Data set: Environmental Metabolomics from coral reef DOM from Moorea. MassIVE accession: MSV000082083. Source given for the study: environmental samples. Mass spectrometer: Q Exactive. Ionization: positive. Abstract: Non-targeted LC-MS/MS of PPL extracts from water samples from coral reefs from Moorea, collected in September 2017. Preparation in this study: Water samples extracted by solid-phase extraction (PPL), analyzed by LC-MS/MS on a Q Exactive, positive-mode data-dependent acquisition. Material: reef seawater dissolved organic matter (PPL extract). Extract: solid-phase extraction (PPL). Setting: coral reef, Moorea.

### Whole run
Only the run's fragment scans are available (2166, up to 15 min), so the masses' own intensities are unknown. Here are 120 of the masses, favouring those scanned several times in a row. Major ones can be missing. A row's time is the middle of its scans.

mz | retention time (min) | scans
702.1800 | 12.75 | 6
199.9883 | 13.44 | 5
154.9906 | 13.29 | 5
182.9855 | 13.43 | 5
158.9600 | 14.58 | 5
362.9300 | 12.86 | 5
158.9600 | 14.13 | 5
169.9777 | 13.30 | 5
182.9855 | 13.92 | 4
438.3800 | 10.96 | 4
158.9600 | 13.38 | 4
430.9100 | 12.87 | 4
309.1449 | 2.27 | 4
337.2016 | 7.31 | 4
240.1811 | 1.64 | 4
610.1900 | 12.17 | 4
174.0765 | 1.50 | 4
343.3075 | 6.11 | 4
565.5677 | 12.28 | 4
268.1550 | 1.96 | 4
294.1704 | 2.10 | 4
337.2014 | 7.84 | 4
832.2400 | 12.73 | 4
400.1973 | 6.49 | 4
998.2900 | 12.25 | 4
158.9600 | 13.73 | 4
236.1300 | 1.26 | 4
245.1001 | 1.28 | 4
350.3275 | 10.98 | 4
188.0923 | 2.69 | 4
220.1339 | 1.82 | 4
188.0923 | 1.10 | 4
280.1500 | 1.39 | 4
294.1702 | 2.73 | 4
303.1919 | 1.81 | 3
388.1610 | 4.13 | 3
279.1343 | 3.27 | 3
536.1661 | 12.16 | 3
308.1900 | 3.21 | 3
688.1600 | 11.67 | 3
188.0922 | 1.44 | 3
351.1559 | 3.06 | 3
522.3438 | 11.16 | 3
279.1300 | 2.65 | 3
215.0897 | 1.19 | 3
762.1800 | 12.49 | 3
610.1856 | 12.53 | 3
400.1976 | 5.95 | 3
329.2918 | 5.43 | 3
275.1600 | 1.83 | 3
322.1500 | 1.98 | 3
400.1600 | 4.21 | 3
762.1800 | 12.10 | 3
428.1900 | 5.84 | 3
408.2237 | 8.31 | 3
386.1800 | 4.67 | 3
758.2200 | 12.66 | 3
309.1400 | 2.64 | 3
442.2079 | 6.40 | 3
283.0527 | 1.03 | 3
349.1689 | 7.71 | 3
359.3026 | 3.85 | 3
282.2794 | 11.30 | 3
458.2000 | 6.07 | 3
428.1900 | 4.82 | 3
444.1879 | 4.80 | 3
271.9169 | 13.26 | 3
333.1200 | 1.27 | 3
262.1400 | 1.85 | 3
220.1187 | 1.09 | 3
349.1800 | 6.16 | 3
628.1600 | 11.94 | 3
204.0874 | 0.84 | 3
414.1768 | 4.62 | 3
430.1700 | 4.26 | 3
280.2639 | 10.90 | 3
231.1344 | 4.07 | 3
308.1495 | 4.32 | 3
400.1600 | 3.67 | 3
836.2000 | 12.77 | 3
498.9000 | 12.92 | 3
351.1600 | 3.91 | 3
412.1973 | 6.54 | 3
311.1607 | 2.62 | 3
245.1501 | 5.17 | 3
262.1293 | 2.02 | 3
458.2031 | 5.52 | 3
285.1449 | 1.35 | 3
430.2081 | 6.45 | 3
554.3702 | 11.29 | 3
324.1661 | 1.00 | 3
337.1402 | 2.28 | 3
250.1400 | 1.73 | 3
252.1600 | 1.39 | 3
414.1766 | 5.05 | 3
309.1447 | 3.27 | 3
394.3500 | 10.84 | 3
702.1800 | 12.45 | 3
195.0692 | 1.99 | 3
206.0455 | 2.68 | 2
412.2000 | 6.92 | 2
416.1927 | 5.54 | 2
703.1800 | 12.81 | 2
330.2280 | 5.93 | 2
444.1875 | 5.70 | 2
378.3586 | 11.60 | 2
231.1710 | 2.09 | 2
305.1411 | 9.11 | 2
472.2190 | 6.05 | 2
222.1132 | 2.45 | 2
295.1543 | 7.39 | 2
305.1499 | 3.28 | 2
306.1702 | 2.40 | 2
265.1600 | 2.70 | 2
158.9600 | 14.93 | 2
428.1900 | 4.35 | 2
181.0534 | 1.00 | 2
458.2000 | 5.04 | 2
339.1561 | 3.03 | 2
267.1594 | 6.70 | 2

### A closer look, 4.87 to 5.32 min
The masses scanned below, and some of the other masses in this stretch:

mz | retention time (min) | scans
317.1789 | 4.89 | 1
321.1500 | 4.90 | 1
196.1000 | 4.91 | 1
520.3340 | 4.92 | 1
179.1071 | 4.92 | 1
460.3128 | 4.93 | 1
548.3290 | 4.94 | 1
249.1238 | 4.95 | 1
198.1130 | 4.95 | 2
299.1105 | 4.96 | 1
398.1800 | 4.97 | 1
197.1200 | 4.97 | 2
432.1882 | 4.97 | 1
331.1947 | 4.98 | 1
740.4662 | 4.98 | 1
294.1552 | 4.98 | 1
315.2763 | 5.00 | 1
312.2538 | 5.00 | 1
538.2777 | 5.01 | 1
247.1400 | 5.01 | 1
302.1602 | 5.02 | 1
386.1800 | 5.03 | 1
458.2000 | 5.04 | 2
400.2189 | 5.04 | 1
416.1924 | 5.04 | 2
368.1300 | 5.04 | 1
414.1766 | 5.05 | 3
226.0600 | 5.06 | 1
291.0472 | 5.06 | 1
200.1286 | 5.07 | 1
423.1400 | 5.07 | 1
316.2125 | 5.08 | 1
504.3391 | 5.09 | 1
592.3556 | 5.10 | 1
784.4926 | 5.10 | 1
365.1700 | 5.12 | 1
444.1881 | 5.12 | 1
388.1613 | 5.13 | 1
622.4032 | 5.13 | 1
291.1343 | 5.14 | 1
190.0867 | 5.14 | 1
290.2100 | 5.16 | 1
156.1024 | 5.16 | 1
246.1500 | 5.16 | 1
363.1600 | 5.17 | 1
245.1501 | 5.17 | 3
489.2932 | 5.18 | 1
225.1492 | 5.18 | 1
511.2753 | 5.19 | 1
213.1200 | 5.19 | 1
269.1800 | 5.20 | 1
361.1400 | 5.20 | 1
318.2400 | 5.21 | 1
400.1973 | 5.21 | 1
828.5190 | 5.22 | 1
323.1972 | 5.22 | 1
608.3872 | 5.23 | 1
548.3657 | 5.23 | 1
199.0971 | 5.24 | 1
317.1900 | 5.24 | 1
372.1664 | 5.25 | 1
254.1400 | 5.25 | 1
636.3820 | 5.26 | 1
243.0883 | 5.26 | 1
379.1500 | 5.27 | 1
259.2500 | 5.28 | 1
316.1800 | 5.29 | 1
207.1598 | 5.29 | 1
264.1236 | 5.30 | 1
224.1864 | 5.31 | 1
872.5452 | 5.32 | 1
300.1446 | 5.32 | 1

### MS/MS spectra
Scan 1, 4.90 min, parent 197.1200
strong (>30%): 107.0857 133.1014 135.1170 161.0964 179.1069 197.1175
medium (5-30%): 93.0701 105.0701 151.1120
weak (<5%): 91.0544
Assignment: C11H17O3+; most likely C11H16O3 as [M+H]+. No structure assigned.
Peak assignments:
197.1175 C11H17O3+ precursor
179.1069 C11H15O2+ (H2O lost)
161.0964 C11H13O+ (2 H2O lost)
151.1120 C10H15O+ (CH2O2 lost)
135.1170 C10H15+ (CH2O3 lost)
133.1014 C10H13+ (CH2O2 + H2O lost)
107.0857 C8H11+ (C3H6O3 lost)
105.0701 C8H9+ (C3H8O3 lost)
93.0701 C7H9+ (C4H8O3 lost)
91.0544 C7H7+ (C4H10O3 lost)
Possible structures for C11H16O3 [M+H]+ (probability):
0.29 Loliolide, CC1(C)CC(O)CC2(C)OC(=O)C=C12
0.71 not listed

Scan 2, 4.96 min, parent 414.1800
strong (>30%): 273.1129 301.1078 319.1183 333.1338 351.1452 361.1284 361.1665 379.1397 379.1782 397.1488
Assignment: Reads as metal adduct ion.

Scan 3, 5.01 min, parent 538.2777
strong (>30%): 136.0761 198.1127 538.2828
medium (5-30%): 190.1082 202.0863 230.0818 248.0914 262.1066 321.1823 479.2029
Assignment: Mass differences fit C3H9N to 479.2029. Small ions: 136.0761 C8H10NO+. No formula scored well. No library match.

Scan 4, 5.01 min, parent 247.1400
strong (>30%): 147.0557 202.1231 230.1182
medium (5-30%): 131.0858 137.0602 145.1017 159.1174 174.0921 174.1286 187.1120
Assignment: Small ions: 174.1286 C12H16N+. No formula scored well. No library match.

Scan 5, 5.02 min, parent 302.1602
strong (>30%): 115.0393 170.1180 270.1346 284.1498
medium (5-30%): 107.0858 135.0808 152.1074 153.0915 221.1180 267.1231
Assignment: Ion formula C14H24NO6+; adduct and structure open.
Peak assignments:
284.1498 C14H22NO5+ (H2O lost)
270.1346 C13H20NO5+ (CH4O lost)
267.1231 C14H19O5+ (H2O + NH3 lost)
221.1180 C13H17O3+
170.1180 C9H16NO2+ (C5H8O4 lost)
153.0915 C9H13O2+ (C5H11NO4 lost)
152.1074 C9H14NO+ (C5H10O5 lost)
135.0808 C9H11O+ (C5H13NO5 lost)
115.0393 C5H7O3+ (C9H17NO3 lost)
107.0858 C8H11+ (C6H13NO6 lost)

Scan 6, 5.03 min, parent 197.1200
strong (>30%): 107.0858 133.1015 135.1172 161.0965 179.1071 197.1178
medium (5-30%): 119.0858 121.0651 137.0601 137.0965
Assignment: C11H17O3+; most likely C11H16O3 as [M+H]+. No structure assigned.
Peak assignments:
197.1178 C11H17O3+ precursor
179.1071 C11H15O2+ (H2O lost)
161.0965 C11H13O+ (2 H2O lost)
137.0965 C9H13O+ (C2H4O2 lost)
137.0601 C8H9O2+ (C3H8O lost)
135.1172 C10H15+ (CH2O3 lost)
133.1015 C10H13+ (CH2O2 + H2O lost)
121.0651 C8H9O+ (C3H8O2 lost)
119.0858 C9H11+ (C2H6O3 lost)
107.0858 C8H11+ (C3H6O3 lost)
Possible structures for C11H16O3 [M+H]+ (probability):
0.29 Loliolide, CC1(C)CC(O)CC2(C)OC(=O)C=C12
0.71 not listed

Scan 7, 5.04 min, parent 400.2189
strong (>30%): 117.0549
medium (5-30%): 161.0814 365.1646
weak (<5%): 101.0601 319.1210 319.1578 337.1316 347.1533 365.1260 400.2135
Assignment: Tentatively COC(=O)COCCOCCOCCOCCOCCOCC(=O)OC or a related isomer (C16H30O10, [M+NH4]+). Likely class: Carboxylic acids and derivatives.
Peak assignments:
161.0814 C7H13O4+
117.0549 C5H9O3+
Possible structures for C16H30O10 [M+NH4]+ (probability):
0.07 COC(=O)COCCOCCOCCOCCOCCOCC(=O)OC
0.07 O=C(O)CCOCCOCCOCCOCCOCCOCCC(=O)O
0.86 not listed

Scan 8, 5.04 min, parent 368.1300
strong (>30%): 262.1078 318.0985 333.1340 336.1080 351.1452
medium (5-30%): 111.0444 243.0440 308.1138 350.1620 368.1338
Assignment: Reads as metal adduct ion.

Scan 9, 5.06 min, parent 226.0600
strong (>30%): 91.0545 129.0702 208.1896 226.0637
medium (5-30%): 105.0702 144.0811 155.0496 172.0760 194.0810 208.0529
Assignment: Small ions: 105.0702 C8H9+, 91.0545 C7H7+. No formula scored well. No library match.

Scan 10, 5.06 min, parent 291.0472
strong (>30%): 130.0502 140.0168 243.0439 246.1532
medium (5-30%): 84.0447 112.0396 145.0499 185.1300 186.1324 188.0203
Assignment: Best ion formula, uncertain: C10H15N2O4S2+. This scan alone may not settle the call.
Peak assignments:
243.0439 C9H11N2O4S+ (CH4S lost)
188.0203 C7H10NOS2+ (C3H5NO3 lost)
145.0499 C6H9O4+ (C4H6N2S2 lost)
140.0168 C6H6NOS+ (C4H9NO3S lost)
130.0502 C5H8NO3+ (C5H7NOS2 lost)
112.0396 C5H6NO2+ (C5H9NO2S2 lost)
84.0447 C4H6NO+

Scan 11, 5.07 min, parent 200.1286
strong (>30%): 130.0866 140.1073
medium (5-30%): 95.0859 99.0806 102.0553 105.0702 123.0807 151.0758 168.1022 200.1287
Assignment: C10H18NO3+; most likely C10H17NO3 as [M+H]+. No structure assigned.
Peak assignments:
200.1287 C10H18NO3+ precursor
168.1022 C9H14NO2+ (CH4O lost)
151.0758 C9H11O2+
140.1073 C8H14NO+ (C2H4O2 lost)
130.0866 C6H12NO2+ (C4H6O lost)
123.0807 C8H11O+ (C2H7NO2 lost)
105.0702 C8H9+
102.0553 C4H8NO2+ (C6H10O lost)
99.0806 C6H11O+ (C4H7NO2 lost)
95.0859 C7H11+ (C3H7NO3 lost)
Possible structures for C10H17NO3 [M+H]+ (probability):
0.42 1-(butanoylamino)cyclopentane-1-carboxylic acid, CCCC(=O)NC1(C(=O)O)CCCC1
0.58 not listed

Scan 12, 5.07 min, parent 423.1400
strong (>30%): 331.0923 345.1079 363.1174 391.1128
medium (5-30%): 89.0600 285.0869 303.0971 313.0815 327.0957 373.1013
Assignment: C19H23N2O9+; most likely C19H22N2O9 as [M+H]+. No structure assigned.
Peak assignments:
345.1079 C17H17N2O6+ (C2H6O3 lost)
331.0923 C16H15N2O6+ (C3H8O3 lost)
327.0957 C14H17NO8+•
313.0815 C16H13N2O5+
303.0971 C15H15N2O5+ (C4H8O4 lost)
285.0869 C15H13N2O4+ (C4H10O5 lost)
89.0600 C4H9O2+

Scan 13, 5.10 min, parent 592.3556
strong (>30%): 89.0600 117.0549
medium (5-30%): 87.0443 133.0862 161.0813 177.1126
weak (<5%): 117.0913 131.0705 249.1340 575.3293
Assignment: [M+NH4]+ of C25H50O14, probably COC(=O)COCCOCCOCCOCCOCCOCCOCCOCCOCCOCCOCCO. Likely class: Carboxylic acids and derivatives.
Peak assignments:
177.1126 C8H17O4+ from *CCOCCOCCOCCO
161.0813 C7H13O4+
133.0862 C6H13O3+ from *CCOCCOCCO
117.0549 C5H9O3+
89.0600 C4H9O2+ from *CCOCCO
87.0443 C4H7O2+
Possible structures for C25H50O14 [M+NH4]+ (probability):
0.74 COC(=O)COCCOCCOCCOCCOCCOCCOCCOCCOCCOCCOCCO
0.26 not listed

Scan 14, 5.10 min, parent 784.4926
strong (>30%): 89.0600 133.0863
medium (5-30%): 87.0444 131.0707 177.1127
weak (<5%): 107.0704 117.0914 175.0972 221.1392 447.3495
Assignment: [M+NH4]+ of C34H70O18, probably HO-PEG17-OH, OCCOCCOCCOCCOCCOCCOCCOCCOCCOCCOCCOCCOCCOCCOCCOCCOCCO. Likely class: Organooxygen compounds.
Peak assignments:
177.1127 C8H17O4+ from *CCOCCOCCOCCO
133.0863 C6H13O3+ from *CCOCCOCCO
131.0707 C6H11O3+
89.0600 C4H9O2+ from *CCOCCO
87.0444 C4H7O2+
Possible structures for C34H70O18 [M+NH4]+ (probability):
0.87 HO-PEG17-OH, OCCOCCOCCOCCOCCOCCOCCOCCOCCOCCOCCOCCOCCOCCOCCOCCOCCO
0.13 not listed

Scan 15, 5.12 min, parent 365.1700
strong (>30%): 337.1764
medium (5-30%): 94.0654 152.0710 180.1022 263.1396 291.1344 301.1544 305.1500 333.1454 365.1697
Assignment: Mass differences fit C2H4O2 to 305.1500, CH2O2 + H2O to 301.1544. Small ions: 152.0710 C8H10NO2+, 94.0654 C6H8N+. No formula scored well. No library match.

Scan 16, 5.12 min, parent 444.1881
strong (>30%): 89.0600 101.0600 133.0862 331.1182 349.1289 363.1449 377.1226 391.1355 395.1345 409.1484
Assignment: C20H30NO10+; most likely C20H26O10 as [M+NH4]+. No structure assigned.
Peak assignments:
395.1345 C19H23O9+
377.1226 C19H21O8+
363.1449 C19H23O7+
349.1289 C18H21O7+
331.1182 C18H19O6+
133.0862 C6H13O3+
101.0600 C5H9O2+
89.0600 C4H9O2+

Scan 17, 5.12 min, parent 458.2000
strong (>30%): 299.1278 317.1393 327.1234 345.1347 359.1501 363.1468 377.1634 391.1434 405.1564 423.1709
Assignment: No formula scored well. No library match.

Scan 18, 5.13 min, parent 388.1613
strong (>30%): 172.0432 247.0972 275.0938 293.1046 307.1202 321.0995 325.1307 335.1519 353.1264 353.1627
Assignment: Best ion formula, uncertain: C17H26NO9+. Another ion of the same compound would help confirm this.

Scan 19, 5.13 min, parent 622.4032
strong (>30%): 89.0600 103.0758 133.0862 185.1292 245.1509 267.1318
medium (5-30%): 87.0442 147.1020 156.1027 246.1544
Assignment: Best ion formula, uncertain: C27H60NO14+. This scan alone may not settle the call.
Peak assignments:
156.1027 C8H14NO2+
147.1020 C7H15O3+
133.0862 C6H13O3+
103.0758 C5H11O2+
89.0600 C4H9O2+
87.0442 C4H7O2+

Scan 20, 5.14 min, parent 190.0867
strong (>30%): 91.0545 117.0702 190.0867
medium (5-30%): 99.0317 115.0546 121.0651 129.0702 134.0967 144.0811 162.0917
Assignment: Ion formula C11H12NO2+; adduct and structure open.
Peak assignments:
190.0867 C11H12NO2+ precursor
162.0917 C10H12NO+ (CO lost)
144.0811 C10H10N+ (CH2O2 lost)
134.0967 C9H12N+ (C2O2 lost)
129.0702 C10H9+ (CH3NO2 lost)
121.0651 C8H9O+ (C3H3NO lost)
117.0702 C9H9+ (C2H3NO2 lost)
115.0546 C9H7+ (C2H5NO2 lost)
91.0545 C7H7+ (C4H5NO2 lost)
Possible structures for C11H11NO2 [M+H]+ (probability):
0.32 5-(2-phenylethyl)-1,2-oxazol-3-one, O=c1cc(CCc2ccccc2)o[nH]1
0.68 not listed

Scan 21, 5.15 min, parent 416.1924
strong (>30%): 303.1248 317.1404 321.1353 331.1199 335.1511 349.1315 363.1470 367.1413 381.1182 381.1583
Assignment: Ion formula C19H30NO9+; adduct and structure open. This scan alone may not settle the call.

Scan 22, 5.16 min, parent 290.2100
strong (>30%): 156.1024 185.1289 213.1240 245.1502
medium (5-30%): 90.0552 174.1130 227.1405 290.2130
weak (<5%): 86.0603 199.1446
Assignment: Small ions: 156.1024 C8H14NO2+, 90.0552 C3H8NO2+. No formula scored well. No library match.

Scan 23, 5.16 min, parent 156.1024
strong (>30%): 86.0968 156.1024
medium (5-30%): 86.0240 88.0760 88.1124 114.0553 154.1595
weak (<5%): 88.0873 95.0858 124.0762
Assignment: Ion formula C8H14NO2+; adduct and structure open.
Peak assignments:
156.1024 C8H14NO2+ precursor
114.0553 C5H8NO2+ (C3H6 lost)
88.0760 C4H10NO+ (C4H4O lost)
86.0968 C5H12N+ (C3H2O2 lost)
86.0240 C3H4NO2+ (C5H10 lost)

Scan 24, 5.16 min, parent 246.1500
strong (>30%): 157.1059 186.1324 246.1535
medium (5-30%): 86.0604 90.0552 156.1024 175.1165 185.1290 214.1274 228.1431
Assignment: Small ions: 90.0552 C3H8NO2+, 86.0604 C4H8NO+. No formula scored well. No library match.

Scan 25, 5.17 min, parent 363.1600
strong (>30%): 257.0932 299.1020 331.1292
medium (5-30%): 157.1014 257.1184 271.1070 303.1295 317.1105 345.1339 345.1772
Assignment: Small ions: 157.1014 C12H13+. No formula scored well. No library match.

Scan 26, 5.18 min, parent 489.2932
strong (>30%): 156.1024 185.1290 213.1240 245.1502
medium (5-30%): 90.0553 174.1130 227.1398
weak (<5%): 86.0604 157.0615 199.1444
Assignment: Possibly a dimer of the ion at 245.1502. Small ions: 174.1130 C8H16NO3+, 156.1024 C8H14NO2+, 90.0553 C3H8NO2+. Formula candidates: C22H41N4O8+, score 0.33. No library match.

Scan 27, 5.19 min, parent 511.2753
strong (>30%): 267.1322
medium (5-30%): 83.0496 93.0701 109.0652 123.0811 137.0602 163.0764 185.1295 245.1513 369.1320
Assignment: Small ions: 137.0602 C8H9O2+, 123.0811 C8H11O+, 109.0652 C7H9O+, 93.0701 C7H9+, 83.0496 C5H7O+. No formula scored well. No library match.

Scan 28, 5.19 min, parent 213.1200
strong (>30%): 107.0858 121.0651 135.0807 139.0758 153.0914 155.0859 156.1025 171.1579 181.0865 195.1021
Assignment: No formula scored well. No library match.

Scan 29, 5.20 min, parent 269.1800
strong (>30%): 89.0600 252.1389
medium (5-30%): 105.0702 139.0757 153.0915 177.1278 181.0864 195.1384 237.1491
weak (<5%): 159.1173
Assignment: Small ions: 105.0702 C8H9+. No formula scored well. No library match.

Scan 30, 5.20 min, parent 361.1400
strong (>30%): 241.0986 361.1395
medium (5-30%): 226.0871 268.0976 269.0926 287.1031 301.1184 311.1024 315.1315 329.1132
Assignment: C18H21N2O6+; most likely C18H20N2O6 as [M+H]+. No structure assigned.
Peak assignments:
361.1395 C18H21N2O6+ precursor
329.1132 C17H17N2O5+ (CH4O lost)
311.1024 C17H15N2O4+
301.1184 C16H17N2O4+ (C2H4O2 lost)
287.1031 C15H15N2O4+ (C3H6O2 lost)
269.0926 C15H13N2O3+ (C3H8O3 lost)
268.0976 C16H14NO3+ (C2H7NO3 lost)
241.0986 C14H13N2O2+ (C4H8O4 lost)
226.0871 C14H12NO2+ (C4H9NO4 lost)

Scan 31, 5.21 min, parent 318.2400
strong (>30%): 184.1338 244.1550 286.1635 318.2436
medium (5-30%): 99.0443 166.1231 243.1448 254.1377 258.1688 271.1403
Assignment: Small ions: 166.1231 C10H16NO+, 99.0443 C5H7O2+. No formula scored well. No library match.

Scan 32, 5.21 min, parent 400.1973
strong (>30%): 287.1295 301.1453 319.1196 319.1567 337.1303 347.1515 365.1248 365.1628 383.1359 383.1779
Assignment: Ion formula C19H30NO8+; adduct and structure open. This scan alone may not settle the call.

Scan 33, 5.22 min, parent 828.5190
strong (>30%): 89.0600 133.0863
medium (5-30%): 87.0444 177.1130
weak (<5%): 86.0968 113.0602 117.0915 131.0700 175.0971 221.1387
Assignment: [M+NH4]+ of C36H74O19, probably OCCOCCOCCOCCOCCOCCOCCOCCOCCOCCOCCOCCOCCOCCOCCOCCOCCOCCO. Likely class: Organooxygen compounds.
Peak assignments:
177.1130 C8H17O4+ from *CCOCCOCCOCCO
133.0863 C6H13O3+ from *CCOCCOCCO
131.0700 C6H11O3+
89.0600 C4H9O2+ from *CCOCCO
87.0444 C4H7O2+
Possible structures for C36H74O19 [M+NH4]+ (probability):
0.70 OCCOCCOCCOCCOCCOCCOCCOCCOCCOCCOCCOCCOCCOCCOCCOCCOCCOCCO
0.30 not listed

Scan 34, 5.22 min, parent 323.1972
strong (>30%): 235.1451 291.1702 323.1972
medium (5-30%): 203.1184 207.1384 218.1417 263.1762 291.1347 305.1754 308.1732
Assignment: Mass differences fit CH4O to 291.1702, C2H4O2 to 263.1762. Formula candidates: C17H27N2O4+, score 0.32. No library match.

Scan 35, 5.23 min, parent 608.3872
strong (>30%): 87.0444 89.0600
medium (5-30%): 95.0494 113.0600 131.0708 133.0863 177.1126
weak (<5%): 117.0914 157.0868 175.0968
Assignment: [M+NH4]+ of C26H54O14, probably HO-PEG13-OH, OCCOCCOCCOCCOCCOCCOCCOCCOCCOCCOCCOCCOCCO. Likely class: Organooxygen compounds.
Peak assignments:
177.1126 C8H17O4+ from *CCOCCOCCOCCO
175.0968 C8H15O4+
157.0868 C8H13O3+
133.0863 C6H13O3+ from *CCOCCOCCO
131.0708 C6H11O3+
117.0914 C6H13O2+
113.0600 C6H9O2+
95.0494 C6H7O+
89.0600 C4H9O2+ from *CCOCCO
87.0444 C4H7O2+
Possible structures for C26H54O14 [M+NH4]+ (probability):
0.79 HO-PEG13-OH, OCCOCCOCCOCCOCCOCCOCCOCCOCCOCCOCCOCCOCCO
0.21 not listed

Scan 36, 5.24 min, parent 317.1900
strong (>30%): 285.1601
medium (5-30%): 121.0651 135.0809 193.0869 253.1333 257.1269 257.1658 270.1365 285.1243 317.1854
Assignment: Small ions: 135.0809 C9H11O+, 121.0651 C8H9O+. No formula scored well. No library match.

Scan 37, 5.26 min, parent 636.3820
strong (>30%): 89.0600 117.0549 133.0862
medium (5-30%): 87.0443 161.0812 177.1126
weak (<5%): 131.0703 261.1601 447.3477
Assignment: [M+NH4]+ of C27H54O15, probably COC(=O)COCCOCCOCCOCCOCCOCCOCCOCCOCCOCCOCCOCCO. Likely class: Carboxylic acids and derivatives.
Peak assignments:
177.1126 C8H17O4+ from *CCOCCOCCOCCO
161.0812 C7H13O4+
133.0862 C6H13O3+ from *CCOCCOCCO
117.0549 C5H9O3+
89.0600 C4H9O2+ from *CCOCCO
87.0443 C4H7O2+
Possible structures for C27H54O15 [M+NH4]+ (probability):
0.74 COC(=O)COCCOCCOCCOCCOCCOCCOCCOCCOCCOCCOCCOCCO
0.06 O=C(O)CCOCCOCCOCCOCCOCCOCCOCCOCCOCCOCCOCCOCCO
0.20 not listed

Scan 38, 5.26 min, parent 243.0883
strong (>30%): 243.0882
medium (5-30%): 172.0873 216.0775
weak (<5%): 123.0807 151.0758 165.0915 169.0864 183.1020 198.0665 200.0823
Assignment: Likely lumichrome, Cc1cc2nc3[nH]c(=O)[nH]c(=O)c3nc2cc1C or a close isomer (C12H10N4O2, [M+H]+). Likely class: Pteridines and derivatives.
Peak assignments:
243.0882 C12H11N4O2+ precursor
216.0775 C11H10N3O2+ (HCN lost)
200.0823 C11H10N3O+ (HNCO lost)
198.0665 C11H8N3O+ (CH3NO lost)
172.0873 C10H10N3+ (C2HNO2 lost)

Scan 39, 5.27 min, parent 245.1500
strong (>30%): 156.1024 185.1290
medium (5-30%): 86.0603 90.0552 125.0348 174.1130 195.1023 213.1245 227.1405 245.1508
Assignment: C11H21N2O4+; most likely C11H20N2O4 as [M+H]+. No structure assigned. Likely class: Carboxylic acids and derivatives.
Peak assignments:
245.1508 C11H21N2O4+ precursor
213.1245 C10H17N2O3+ (CH4O lost)
185.1290 C9H17N2O2+ (C2H4O2 lost)
174.1130 C8H16NO3+ (C3H5NO lost)
156.1024 C8H14NO2+ (C3H7NO2 lost)
125.0348 C5H5N2O2+
90.0552 C3H8NO2+ (C8H13NO2 lost)
86.0603 C4H8NO+ (C7H13NO3 lost)

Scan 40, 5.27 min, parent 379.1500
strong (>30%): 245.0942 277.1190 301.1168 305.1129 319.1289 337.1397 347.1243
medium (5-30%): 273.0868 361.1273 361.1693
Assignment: Mass differences fit CH4O to 347.1243, C2H2O to 337.1397, C2H4O2 to 319.1289. Formula candidates: C18H23N2O7+, score 0.15. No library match.

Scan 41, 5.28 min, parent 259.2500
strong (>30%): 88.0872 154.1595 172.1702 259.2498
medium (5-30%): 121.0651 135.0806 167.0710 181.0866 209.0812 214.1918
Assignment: Mass differences fit C2H7N to 214.1918. Small ions: 172.1702 C10H22NO+, 154.1595 C10H20N+, 88.0872 C3H10N3+. No formula scored well. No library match.

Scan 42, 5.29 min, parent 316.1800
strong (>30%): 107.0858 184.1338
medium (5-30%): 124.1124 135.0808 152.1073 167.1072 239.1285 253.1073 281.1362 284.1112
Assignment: Small ions: 167.1072 C10H15O2+, 152.1073 C9H14NO+, 135.0808 C9H11O+, 124.1124 C8H14N+, 107.0858 C8H11+. No formula scored well. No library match.

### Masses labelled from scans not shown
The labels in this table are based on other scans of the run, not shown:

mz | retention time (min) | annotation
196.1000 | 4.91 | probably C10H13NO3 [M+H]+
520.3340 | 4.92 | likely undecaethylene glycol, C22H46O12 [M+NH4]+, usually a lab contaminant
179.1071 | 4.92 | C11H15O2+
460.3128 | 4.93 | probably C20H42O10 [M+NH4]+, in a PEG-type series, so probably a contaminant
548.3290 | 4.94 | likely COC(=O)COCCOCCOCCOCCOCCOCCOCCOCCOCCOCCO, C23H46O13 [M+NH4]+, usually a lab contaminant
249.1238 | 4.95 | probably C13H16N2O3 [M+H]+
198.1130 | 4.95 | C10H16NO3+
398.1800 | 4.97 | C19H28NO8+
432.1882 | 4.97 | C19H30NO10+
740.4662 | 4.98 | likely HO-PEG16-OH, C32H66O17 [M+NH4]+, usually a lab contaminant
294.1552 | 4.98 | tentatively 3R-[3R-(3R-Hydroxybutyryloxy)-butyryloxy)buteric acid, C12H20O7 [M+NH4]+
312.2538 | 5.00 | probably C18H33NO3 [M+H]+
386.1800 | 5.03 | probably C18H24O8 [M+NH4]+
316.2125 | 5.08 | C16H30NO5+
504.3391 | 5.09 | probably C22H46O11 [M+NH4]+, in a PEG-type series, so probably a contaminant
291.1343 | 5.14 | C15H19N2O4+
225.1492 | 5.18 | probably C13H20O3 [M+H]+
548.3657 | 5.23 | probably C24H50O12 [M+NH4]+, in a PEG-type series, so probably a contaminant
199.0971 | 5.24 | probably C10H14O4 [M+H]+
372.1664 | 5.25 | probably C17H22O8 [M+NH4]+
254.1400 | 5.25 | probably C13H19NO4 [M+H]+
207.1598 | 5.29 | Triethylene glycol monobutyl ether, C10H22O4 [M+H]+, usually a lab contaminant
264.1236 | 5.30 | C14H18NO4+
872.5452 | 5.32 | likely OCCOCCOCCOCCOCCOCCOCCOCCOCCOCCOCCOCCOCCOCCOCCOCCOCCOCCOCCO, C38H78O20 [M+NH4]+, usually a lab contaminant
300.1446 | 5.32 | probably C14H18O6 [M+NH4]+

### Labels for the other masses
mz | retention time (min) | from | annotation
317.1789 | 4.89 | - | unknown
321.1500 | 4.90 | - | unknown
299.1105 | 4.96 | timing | probably [M+Na]+ of the molecule that gives 294.1552 (C12H20O7)
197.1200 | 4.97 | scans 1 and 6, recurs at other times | probably C11H16O3 [M+H]+ (perhaps background, or a peak's tail)
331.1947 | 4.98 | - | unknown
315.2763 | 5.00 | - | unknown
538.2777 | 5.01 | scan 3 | unknown
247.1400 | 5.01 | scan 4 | unknown
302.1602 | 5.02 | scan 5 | C14H24NO6+
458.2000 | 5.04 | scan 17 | unknown
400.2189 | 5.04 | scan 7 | tentatively COC(=O)COCCOCCOCCOCCOCCOCC(=O)OC or an isomer, C16H30O10 [M+NH4]+, usually a lab contaminant
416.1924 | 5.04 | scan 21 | probably C19H30NO9+
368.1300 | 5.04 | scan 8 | probably a metal adduct ion
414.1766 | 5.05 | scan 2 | probably a metal adduct ion
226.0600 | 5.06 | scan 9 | unknown
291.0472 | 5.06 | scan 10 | tentatively C10H15N2O4S2+
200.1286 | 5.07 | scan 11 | probably C10H17NO3 [M+H]+
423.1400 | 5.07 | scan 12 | probably C19H22N2O9 [M+H]+
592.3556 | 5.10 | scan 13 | likely COC(=O)COCCOCCOCCOCCOCCOCCOCCOCCOCCOCCOCCO, C25H50O14 [M+NH4]+, usually a lab contaminant
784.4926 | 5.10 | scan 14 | likely HO-PEG17-OH, C34H70O18 [M+NH4]+, usually a lab contaminant
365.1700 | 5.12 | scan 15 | unknown
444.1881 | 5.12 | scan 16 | probably C20H26O10 [M+NH4]+
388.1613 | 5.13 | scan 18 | tentatively C17H26NO9+
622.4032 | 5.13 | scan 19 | tentatively C27H60NO14+
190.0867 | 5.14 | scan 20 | C11H12NO2+
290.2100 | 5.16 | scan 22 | unknown
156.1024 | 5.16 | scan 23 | C8H14NO2+
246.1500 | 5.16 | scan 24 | unknown
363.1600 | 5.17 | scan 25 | unknown
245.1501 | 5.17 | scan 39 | probably C11H20N2O4 [M+H]+
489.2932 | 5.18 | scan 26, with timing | probably [2M+H]+ of the molecule that gives 245.1501 (C11H20N2O4)
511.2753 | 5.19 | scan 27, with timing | probably [2M+Na]+ of the molecule that gives 245.1501 (C11H20N2O4)
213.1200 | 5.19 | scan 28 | unknown
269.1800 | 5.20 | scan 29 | unknown
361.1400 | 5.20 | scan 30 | probably C18H20N2O6 [M+H]+
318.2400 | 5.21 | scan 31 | unknown
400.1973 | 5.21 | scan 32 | probably C19H30NO8+
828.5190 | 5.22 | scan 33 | likely OCCOCCOCCOCCOCCOCCOCCOCCOCCOCCOCCOCCOCCOCCOCCOCCOCCOCCO, C36H74O19 [M+NH4]+, usually a lab contaminant
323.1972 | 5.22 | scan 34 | unknown
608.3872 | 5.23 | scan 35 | likely HO-PEG13-OH, C26H54O14 [M+NH4]+, usually a lab contaminant
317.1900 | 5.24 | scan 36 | unknown
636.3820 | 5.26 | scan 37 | likely COC(=O)COCCOCCOCCOCCOCCOCCOCCOCCOCCOCCOCCOCCO, C27H54O15 [M+NH4]+, usually a lab contaminant
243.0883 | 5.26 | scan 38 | likely lumichrome or an isomer, C12H10N4O2 [M+H]+
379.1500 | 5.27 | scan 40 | unknown
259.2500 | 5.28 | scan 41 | unknown
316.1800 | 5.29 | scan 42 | unknown
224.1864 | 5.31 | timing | probably [M+NH4]+ of the molecule that gives 207.1598 (Triethylene glycol monobutyl ether), usually a lab contaminant

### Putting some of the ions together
- At 4.98 min, 2 masses probably come from one molecule, tentatively 3R-[3R-(3R-Hydroxybutyryloxy)-butyryloxy)buteric acid (C12H20O7): 294.1552 [M+NH4]+ and 299.1105 [M+Na]+.
- At 5.17 min, 3 masses probably come from one molecule, C11H20N2O4: 245.1501 [M+H]+, 489.2932 [2M+H]+ and 511.2753 [2M+Na]+.
- At 5.29 min, 2 masses probably come from one molecule, Triethylene glycol monobutyl ether (C10H22O4), usually a lab contaminant: 207.1598 [M+H]+ and 224.1864 [M+NH4]+.